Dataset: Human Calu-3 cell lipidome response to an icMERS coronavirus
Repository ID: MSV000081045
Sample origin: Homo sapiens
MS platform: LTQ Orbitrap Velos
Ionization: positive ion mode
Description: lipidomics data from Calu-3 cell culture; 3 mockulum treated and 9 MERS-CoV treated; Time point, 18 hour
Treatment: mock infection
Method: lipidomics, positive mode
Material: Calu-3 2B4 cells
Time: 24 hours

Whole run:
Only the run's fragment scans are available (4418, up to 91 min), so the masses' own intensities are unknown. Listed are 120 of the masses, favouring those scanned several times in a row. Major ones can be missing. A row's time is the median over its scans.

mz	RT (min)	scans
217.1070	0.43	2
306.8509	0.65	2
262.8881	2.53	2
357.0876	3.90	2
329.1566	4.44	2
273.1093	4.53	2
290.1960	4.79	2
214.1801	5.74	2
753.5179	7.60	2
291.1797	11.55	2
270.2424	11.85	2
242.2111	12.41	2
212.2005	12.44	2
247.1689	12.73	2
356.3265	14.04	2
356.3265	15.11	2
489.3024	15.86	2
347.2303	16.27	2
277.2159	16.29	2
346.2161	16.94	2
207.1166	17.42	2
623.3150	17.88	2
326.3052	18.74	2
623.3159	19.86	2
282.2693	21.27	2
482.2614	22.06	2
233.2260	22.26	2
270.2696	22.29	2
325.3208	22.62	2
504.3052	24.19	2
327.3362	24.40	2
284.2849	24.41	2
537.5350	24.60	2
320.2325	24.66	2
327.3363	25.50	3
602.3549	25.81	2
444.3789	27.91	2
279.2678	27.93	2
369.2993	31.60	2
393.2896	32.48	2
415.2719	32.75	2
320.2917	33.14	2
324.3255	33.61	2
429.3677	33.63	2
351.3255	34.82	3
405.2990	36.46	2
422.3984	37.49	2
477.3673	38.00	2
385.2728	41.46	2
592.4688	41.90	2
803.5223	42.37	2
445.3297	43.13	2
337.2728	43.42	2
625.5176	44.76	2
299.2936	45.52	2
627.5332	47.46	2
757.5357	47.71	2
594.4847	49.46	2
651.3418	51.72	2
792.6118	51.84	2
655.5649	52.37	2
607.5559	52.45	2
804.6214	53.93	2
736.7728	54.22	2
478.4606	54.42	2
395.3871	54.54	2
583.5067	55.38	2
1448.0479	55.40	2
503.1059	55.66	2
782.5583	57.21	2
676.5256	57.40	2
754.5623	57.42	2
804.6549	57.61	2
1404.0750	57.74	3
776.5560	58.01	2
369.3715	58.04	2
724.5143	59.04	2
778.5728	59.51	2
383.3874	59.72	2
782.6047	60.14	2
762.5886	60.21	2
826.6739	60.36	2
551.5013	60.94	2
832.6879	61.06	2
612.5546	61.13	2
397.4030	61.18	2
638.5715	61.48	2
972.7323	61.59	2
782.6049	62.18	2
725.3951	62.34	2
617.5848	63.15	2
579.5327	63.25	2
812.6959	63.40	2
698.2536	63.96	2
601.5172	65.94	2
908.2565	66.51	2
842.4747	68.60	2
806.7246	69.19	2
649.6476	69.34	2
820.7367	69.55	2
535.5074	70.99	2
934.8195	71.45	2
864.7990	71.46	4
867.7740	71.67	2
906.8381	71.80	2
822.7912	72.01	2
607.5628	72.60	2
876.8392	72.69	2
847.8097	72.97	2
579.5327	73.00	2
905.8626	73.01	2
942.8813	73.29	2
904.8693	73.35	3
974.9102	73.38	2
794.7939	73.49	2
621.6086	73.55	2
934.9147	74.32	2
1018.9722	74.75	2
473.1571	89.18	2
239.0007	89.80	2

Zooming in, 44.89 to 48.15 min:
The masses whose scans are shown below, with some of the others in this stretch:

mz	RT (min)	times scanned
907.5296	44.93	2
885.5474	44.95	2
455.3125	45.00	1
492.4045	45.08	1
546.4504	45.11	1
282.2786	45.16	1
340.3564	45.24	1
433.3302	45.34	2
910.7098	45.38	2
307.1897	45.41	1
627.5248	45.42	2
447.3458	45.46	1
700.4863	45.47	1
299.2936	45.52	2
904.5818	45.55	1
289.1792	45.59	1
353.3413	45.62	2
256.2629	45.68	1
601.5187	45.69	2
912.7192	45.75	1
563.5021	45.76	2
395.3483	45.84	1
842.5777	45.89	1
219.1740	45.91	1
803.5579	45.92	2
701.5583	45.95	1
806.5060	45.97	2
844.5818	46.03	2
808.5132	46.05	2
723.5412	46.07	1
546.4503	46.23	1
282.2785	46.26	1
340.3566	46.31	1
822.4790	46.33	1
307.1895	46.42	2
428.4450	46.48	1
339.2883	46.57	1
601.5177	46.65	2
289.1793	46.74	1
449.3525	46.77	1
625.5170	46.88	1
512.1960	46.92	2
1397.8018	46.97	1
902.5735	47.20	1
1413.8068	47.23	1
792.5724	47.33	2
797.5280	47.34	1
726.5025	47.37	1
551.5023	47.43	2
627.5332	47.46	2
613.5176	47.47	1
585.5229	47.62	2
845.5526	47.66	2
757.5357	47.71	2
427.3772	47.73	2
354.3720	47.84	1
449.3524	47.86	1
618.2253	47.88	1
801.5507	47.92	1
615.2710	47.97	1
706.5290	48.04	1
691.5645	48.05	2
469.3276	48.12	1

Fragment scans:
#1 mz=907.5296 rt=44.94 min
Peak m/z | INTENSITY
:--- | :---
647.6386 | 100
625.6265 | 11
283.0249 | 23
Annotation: Ion formula C47H81NaO13P+; adduct and structure open. A better scan would help confirm this. Some main peaks are unassigned, so the spectrum may be mixed.

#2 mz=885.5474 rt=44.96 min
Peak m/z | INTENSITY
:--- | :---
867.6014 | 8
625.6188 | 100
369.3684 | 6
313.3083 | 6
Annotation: Ion formula C47H82O13P+; adduct and structure open. A better scan would help confirm this. Some main peaks are unassigned, so the spectrum may be mixed.

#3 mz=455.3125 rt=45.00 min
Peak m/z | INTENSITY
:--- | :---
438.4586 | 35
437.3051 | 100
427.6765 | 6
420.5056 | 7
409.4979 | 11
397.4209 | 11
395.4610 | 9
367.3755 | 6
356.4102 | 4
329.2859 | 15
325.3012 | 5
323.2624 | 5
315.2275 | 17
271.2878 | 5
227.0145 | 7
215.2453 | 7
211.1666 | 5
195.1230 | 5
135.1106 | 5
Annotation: Best ion formula, uncertain: C27H44NaO4+. Another ion of the same compound would help confirm this.

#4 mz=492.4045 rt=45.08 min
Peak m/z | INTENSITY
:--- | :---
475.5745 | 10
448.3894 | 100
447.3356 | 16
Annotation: Tentative formulas, best first: C30H54NO4+, score 0.47.

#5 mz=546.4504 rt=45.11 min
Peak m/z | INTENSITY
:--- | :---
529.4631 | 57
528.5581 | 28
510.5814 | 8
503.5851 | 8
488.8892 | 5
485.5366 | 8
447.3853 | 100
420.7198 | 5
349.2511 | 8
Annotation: Best ion formula, uncertain: C34H60NO4+. A better scan would help confirm this.
Peak assignments: 447.3853 C32H49N+•

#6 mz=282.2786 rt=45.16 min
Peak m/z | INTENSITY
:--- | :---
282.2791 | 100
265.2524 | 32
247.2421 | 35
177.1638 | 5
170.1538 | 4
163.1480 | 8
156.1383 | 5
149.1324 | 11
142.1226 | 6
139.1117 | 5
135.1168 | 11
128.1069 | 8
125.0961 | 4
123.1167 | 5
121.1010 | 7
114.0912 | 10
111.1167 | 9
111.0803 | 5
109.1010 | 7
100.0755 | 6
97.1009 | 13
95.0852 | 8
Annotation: A weak lead: FA 18:1 amide, C18H35NO, [M+H]+.
Peak assignments: 282.2791 precursor; 265.2524 C18H33O+; 247.2421 C18H31+; 170.1538 C10H20NO+; 156.1383 C9H18NO+; 149.1324 C11H17+; 142.1226 C8H16NO+; 139.1117 C9H15O+; 135.1168 C10H15+; 128.1069 C7H14NO+; 125.0961 C8H13O+; 123.1167 C9H15+; 121.1010 C9H13+; 114.0912 C6H12NO+; 111.1167 C8H15+; 111.0803 C7H11O+; 109.1010 C8H13+; 100.0755 C5H10NO+; 97.1009 C7H13+; 95.0852 C7H11+

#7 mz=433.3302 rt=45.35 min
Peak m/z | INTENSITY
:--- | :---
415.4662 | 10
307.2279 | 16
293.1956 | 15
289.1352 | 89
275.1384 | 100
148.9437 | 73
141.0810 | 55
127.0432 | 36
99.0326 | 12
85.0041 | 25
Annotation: Best ion formula, uncertain: C27H45O4+. A better scan would help confirm this. Some main peaks are unassigned, so the spectrum may be mixed.

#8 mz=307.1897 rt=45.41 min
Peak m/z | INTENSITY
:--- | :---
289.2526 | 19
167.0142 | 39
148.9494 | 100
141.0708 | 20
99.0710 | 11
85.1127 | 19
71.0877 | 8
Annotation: Best ion formula, uncertain: C18H27O4+. Another ion of the same compound would help confirm this. Some main peaks are unassigned, so the spectrum may be mixed.

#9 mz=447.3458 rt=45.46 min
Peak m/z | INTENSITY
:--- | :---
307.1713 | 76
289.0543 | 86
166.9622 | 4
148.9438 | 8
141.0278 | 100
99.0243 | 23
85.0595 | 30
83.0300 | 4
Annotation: Ion formula C28H47O4+; adduct and structure open. A better scan would help confirm this. Some main peaks are unassigned, so the spectrum may be mixed.

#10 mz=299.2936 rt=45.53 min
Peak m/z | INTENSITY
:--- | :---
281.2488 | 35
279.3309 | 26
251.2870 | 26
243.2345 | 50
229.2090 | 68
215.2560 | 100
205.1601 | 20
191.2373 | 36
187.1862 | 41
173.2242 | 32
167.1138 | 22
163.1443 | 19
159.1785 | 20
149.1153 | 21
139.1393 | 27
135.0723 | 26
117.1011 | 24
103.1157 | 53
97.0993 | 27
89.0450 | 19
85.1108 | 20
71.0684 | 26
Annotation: Best ion formula, uncertain: C19H39O2+. Some main peaks are unassigned, so the spectrum may be mixed.

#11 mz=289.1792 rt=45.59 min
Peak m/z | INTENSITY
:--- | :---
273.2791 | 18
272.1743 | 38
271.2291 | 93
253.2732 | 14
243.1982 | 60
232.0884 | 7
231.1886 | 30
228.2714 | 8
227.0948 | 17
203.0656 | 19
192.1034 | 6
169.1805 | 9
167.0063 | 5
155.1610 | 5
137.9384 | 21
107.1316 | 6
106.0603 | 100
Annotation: Best ion formula, uncertain: C18H25O3+. A better scan would help confirm this. Some main peaks are unassigned, so the spectrum may be mixed.

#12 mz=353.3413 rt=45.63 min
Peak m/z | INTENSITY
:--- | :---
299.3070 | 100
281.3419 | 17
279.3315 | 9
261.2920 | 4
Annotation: Best ion formula, uncertain: C23H45O2+. A better scan would help confirm this.

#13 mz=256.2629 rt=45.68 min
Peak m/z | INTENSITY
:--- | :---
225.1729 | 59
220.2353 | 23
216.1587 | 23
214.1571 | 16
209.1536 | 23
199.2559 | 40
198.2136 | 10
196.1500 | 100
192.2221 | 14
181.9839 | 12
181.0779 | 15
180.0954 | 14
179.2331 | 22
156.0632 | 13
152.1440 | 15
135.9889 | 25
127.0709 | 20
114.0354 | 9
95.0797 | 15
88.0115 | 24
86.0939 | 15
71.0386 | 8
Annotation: Best ion formula, uncertain: C16H34NO+. Some main peaks are unassigned, so the spectrum may be mixed.

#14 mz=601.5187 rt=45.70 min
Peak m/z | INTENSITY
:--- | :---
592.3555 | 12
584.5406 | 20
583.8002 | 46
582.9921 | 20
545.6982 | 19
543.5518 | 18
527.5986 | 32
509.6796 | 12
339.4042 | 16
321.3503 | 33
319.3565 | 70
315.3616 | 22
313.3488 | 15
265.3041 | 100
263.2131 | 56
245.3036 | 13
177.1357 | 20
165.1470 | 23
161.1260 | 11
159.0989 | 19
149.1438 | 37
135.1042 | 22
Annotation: Best ion formula, uncertain: C39H69O4+. A better scan would help confirm this. Some main peaks are unassigned, so the spectrum may be mixed.

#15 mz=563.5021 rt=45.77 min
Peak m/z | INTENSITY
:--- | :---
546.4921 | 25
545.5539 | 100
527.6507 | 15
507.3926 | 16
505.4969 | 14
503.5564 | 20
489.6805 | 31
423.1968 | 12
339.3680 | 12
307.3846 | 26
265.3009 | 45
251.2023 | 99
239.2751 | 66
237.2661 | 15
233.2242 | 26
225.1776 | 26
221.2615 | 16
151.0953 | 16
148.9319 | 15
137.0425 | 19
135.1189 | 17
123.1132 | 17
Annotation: Ion formula C36H67O4+; adduct and structure open. A better scan would help confirm this. Some main peaks are unassigned, so the spectrum may be mixed.

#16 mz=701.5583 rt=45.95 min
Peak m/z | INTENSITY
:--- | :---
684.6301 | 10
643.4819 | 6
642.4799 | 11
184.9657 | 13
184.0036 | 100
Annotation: Best ion formula, uncertain: C39H78N2O6P+. A better scan would help confirm this.

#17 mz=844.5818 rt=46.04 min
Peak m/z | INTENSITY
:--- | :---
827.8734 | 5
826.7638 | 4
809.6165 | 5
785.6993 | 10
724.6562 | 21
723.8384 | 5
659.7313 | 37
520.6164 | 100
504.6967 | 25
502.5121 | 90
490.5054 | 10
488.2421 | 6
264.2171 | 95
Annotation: Best ion formula, uncertain: C49H83NO8P+. A better scan would help confirm this.

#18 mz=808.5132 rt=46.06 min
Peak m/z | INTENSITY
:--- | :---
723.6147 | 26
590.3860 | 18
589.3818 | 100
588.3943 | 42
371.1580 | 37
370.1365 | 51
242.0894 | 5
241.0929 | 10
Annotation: Best ion formula, uncertain: C48H69N3NaO6+. What was isolated is the M+2 isotope of that ion.

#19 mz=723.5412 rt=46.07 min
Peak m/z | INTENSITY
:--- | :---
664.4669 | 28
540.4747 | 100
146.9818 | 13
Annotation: A weak lead: SM 34:2;O2, C39H77N2O6P, [M+Na]+.
Peak assignments: 664.4669 C36H68NNaO6P+; 540.4747 C34H63NNaO2+; 146.9818 C2H5NaO4P+

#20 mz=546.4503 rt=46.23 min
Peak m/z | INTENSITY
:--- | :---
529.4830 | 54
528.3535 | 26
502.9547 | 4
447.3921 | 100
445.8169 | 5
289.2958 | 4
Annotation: Best ion formula, uncertain: C34H60NO4+. A better scan would help confirm this. Some main peaks are unassigned, so the spectrum may be mixed.

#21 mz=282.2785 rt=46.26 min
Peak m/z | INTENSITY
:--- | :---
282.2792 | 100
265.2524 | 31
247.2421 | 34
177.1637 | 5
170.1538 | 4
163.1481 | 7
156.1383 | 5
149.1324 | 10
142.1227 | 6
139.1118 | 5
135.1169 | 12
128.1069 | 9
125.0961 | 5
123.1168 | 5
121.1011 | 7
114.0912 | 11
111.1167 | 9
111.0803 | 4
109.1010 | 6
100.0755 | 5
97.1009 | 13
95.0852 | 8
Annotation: A weak lead: FA 18:1 amide, C18H35NO, [M+H]+.
Peak assignments: 282.2792 precursor; 265.2524 C18H33O+; 247.2421 C18H31+; 170.1538 C10H20NO+; 156.1383 C9H18NO+; 149.1324 C11H17+; 142.1227 C8H16NO+; 139.1118 C9H15O+; 135.1169 C10H15+; 128.1069 C7H14NO+; 125.0961 C8H13O+; 123.1168 C9H15+; 121.1011 C9H13+; 114.0912 C6H12NO+; 111.1167 C8H15+; 111.0803 C7H11O+; 109.1010 C8H13+; 100.0755 C5H10NO+; 97.1009 C7H13+; 95.0852 C7H11+

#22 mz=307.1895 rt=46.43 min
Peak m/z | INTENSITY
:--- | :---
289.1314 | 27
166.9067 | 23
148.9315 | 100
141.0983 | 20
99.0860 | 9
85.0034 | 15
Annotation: Ion formula C18H27O4+; adduct and structure open. A better scan would help confirm this. Some main peaks are unassigned, so the spectrum may be mixed.

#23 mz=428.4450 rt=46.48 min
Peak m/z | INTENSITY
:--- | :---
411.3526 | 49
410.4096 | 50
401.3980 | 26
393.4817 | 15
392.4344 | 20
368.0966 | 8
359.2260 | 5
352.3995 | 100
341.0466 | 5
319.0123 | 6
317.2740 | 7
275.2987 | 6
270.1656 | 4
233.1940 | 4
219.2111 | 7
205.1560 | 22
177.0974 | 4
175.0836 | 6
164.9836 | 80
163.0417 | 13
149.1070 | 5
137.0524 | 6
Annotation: Ion formula C27H58NO2+; adduct and structure open. A better scan would help confirm this. Some main peaks are unassigned, so the spectrum may be mixed.

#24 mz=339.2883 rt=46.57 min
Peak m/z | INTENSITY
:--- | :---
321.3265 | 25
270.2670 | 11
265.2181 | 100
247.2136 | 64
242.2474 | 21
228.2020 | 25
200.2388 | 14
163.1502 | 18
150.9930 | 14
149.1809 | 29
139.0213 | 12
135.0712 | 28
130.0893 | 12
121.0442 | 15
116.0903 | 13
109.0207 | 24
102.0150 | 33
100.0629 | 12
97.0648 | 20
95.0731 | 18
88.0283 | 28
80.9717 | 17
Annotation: Best ion formula, uncertain: C21H39O3+. A better scan would help confirm this. Some main peaks are unassigned, so the spectrum may be mixed.

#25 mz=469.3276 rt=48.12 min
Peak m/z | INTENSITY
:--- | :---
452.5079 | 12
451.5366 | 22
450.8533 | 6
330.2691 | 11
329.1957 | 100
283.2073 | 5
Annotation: Best ion formula, uncertain: C28H46NaO4+. Another ion of the same compound would help confirm this.

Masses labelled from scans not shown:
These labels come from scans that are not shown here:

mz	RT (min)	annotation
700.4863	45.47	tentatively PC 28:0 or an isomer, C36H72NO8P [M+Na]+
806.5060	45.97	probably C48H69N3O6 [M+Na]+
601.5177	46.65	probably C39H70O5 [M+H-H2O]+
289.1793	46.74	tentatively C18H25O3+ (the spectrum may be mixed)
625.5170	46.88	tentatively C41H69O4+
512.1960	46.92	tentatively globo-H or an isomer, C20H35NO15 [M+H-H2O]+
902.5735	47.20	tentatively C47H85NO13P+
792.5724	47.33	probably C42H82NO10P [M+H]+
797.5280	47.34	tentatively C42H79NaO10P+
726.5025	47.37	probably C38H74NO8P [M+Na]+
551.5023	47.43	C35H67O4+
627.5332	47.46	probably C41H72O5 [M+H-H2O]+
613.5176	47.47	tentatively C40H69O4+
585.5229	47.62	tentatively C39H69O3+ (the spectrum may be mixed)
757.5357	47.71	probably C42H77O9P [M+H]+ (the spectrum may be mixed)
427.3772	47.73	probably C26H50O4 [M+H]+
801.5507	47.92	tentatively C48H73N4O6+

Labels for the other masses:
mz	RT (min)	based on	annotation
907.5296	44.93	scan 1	probably C47H81NaO13P+ (the spectrum may be mixed)
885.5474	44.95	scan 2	probably C47H82O13P+ (the spectrum may be mixed)
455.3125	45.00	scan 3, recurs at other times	tentatively C27H44NaO4+ (perhaps background, or a peak's tail)
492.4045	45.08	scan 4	unknown
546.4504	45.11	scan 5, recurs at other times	tentatively C34H60NO4+ (perhaps background, or a peak's tail)
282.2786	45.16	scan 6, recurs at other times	tentatively FA 18:1 amide, C18H35NO [M+H]+, usually a lab contaminant (perhaps background, or a peak's tail)
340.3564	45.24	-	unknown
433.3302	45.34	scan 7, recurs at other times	tentatively C27H45O4+ (the spectrum may be mixed) (perhaps background, or a peak's tail)
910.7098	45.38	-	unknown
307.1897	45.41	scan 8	tentatively C18H27O4+ (the spectrum may be mixed)
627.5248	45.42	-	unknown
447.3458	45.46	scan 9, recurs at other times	probably C28H47O4+ (the spectrum may be mixed) (perhaps background, or a peak's tail)
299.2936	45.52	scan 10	tentatively C19H39O2+ (the spectrum may be mixed)
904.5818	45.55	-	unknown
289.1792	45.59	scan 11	tentatively C18H25O3+ (the spectrum may be mixed)
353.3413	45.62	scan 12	tentatively C23H45O2+
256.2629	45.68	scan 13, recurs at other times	tentatively C16H34NO+ (the spectrum may be mixed) (perhaps background, or a peak's tail)
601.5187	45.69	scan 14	tentatively C39H69O4+ (the spectrum may be mixed)
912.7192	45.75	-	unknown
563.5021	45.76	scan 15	probably C36H67O4+ (the spectrum may be mixed)
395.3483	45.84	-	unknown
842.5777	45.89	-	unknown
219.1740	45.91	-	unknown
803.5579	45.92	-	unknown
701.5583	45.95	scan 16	tentatively C39H78N2O6P+
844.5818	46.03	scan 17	tentatively C49H83NO8P+
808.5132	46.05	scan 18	perhaps an isotope peak of C48H69N3NaO6+
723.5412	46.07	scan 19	tentatively SM 34:2;O2, C39H77N2O6P [M+Na]+
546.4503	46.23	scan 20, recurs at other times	tentatively C34H60NO4+ (the spectrum may be mixed) (perhaps background, or a peak's tail)
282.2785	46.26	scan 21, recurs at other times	tentatively FA 18:1 amide, C18H35NO [M+H]+, usually a lab contaminant (perhaps background, or a peak's tail)
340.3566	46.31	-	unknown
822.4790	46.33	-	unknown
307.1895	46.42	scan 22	probably C18H27O4+ (the spectrum may be mixed)
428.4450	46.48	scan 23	probably C27H58NO2+ (the spectrum may be mixed)
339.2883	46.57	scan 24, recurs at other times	tentatively C21H39O3+ (the spectrum may be mixed) (perhaps background, or a peak's tail)
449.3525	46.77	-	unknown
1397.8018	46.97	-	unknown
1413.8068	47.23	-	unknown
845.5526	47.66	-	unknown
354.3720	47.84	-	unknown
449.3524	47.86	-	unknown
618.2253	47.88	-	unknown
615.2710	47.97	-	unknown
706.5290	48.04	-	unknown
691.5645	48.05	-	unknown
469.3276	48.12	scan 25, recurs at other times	tentatively C28H46NaO4+ (perhaps background, or a peak's tail)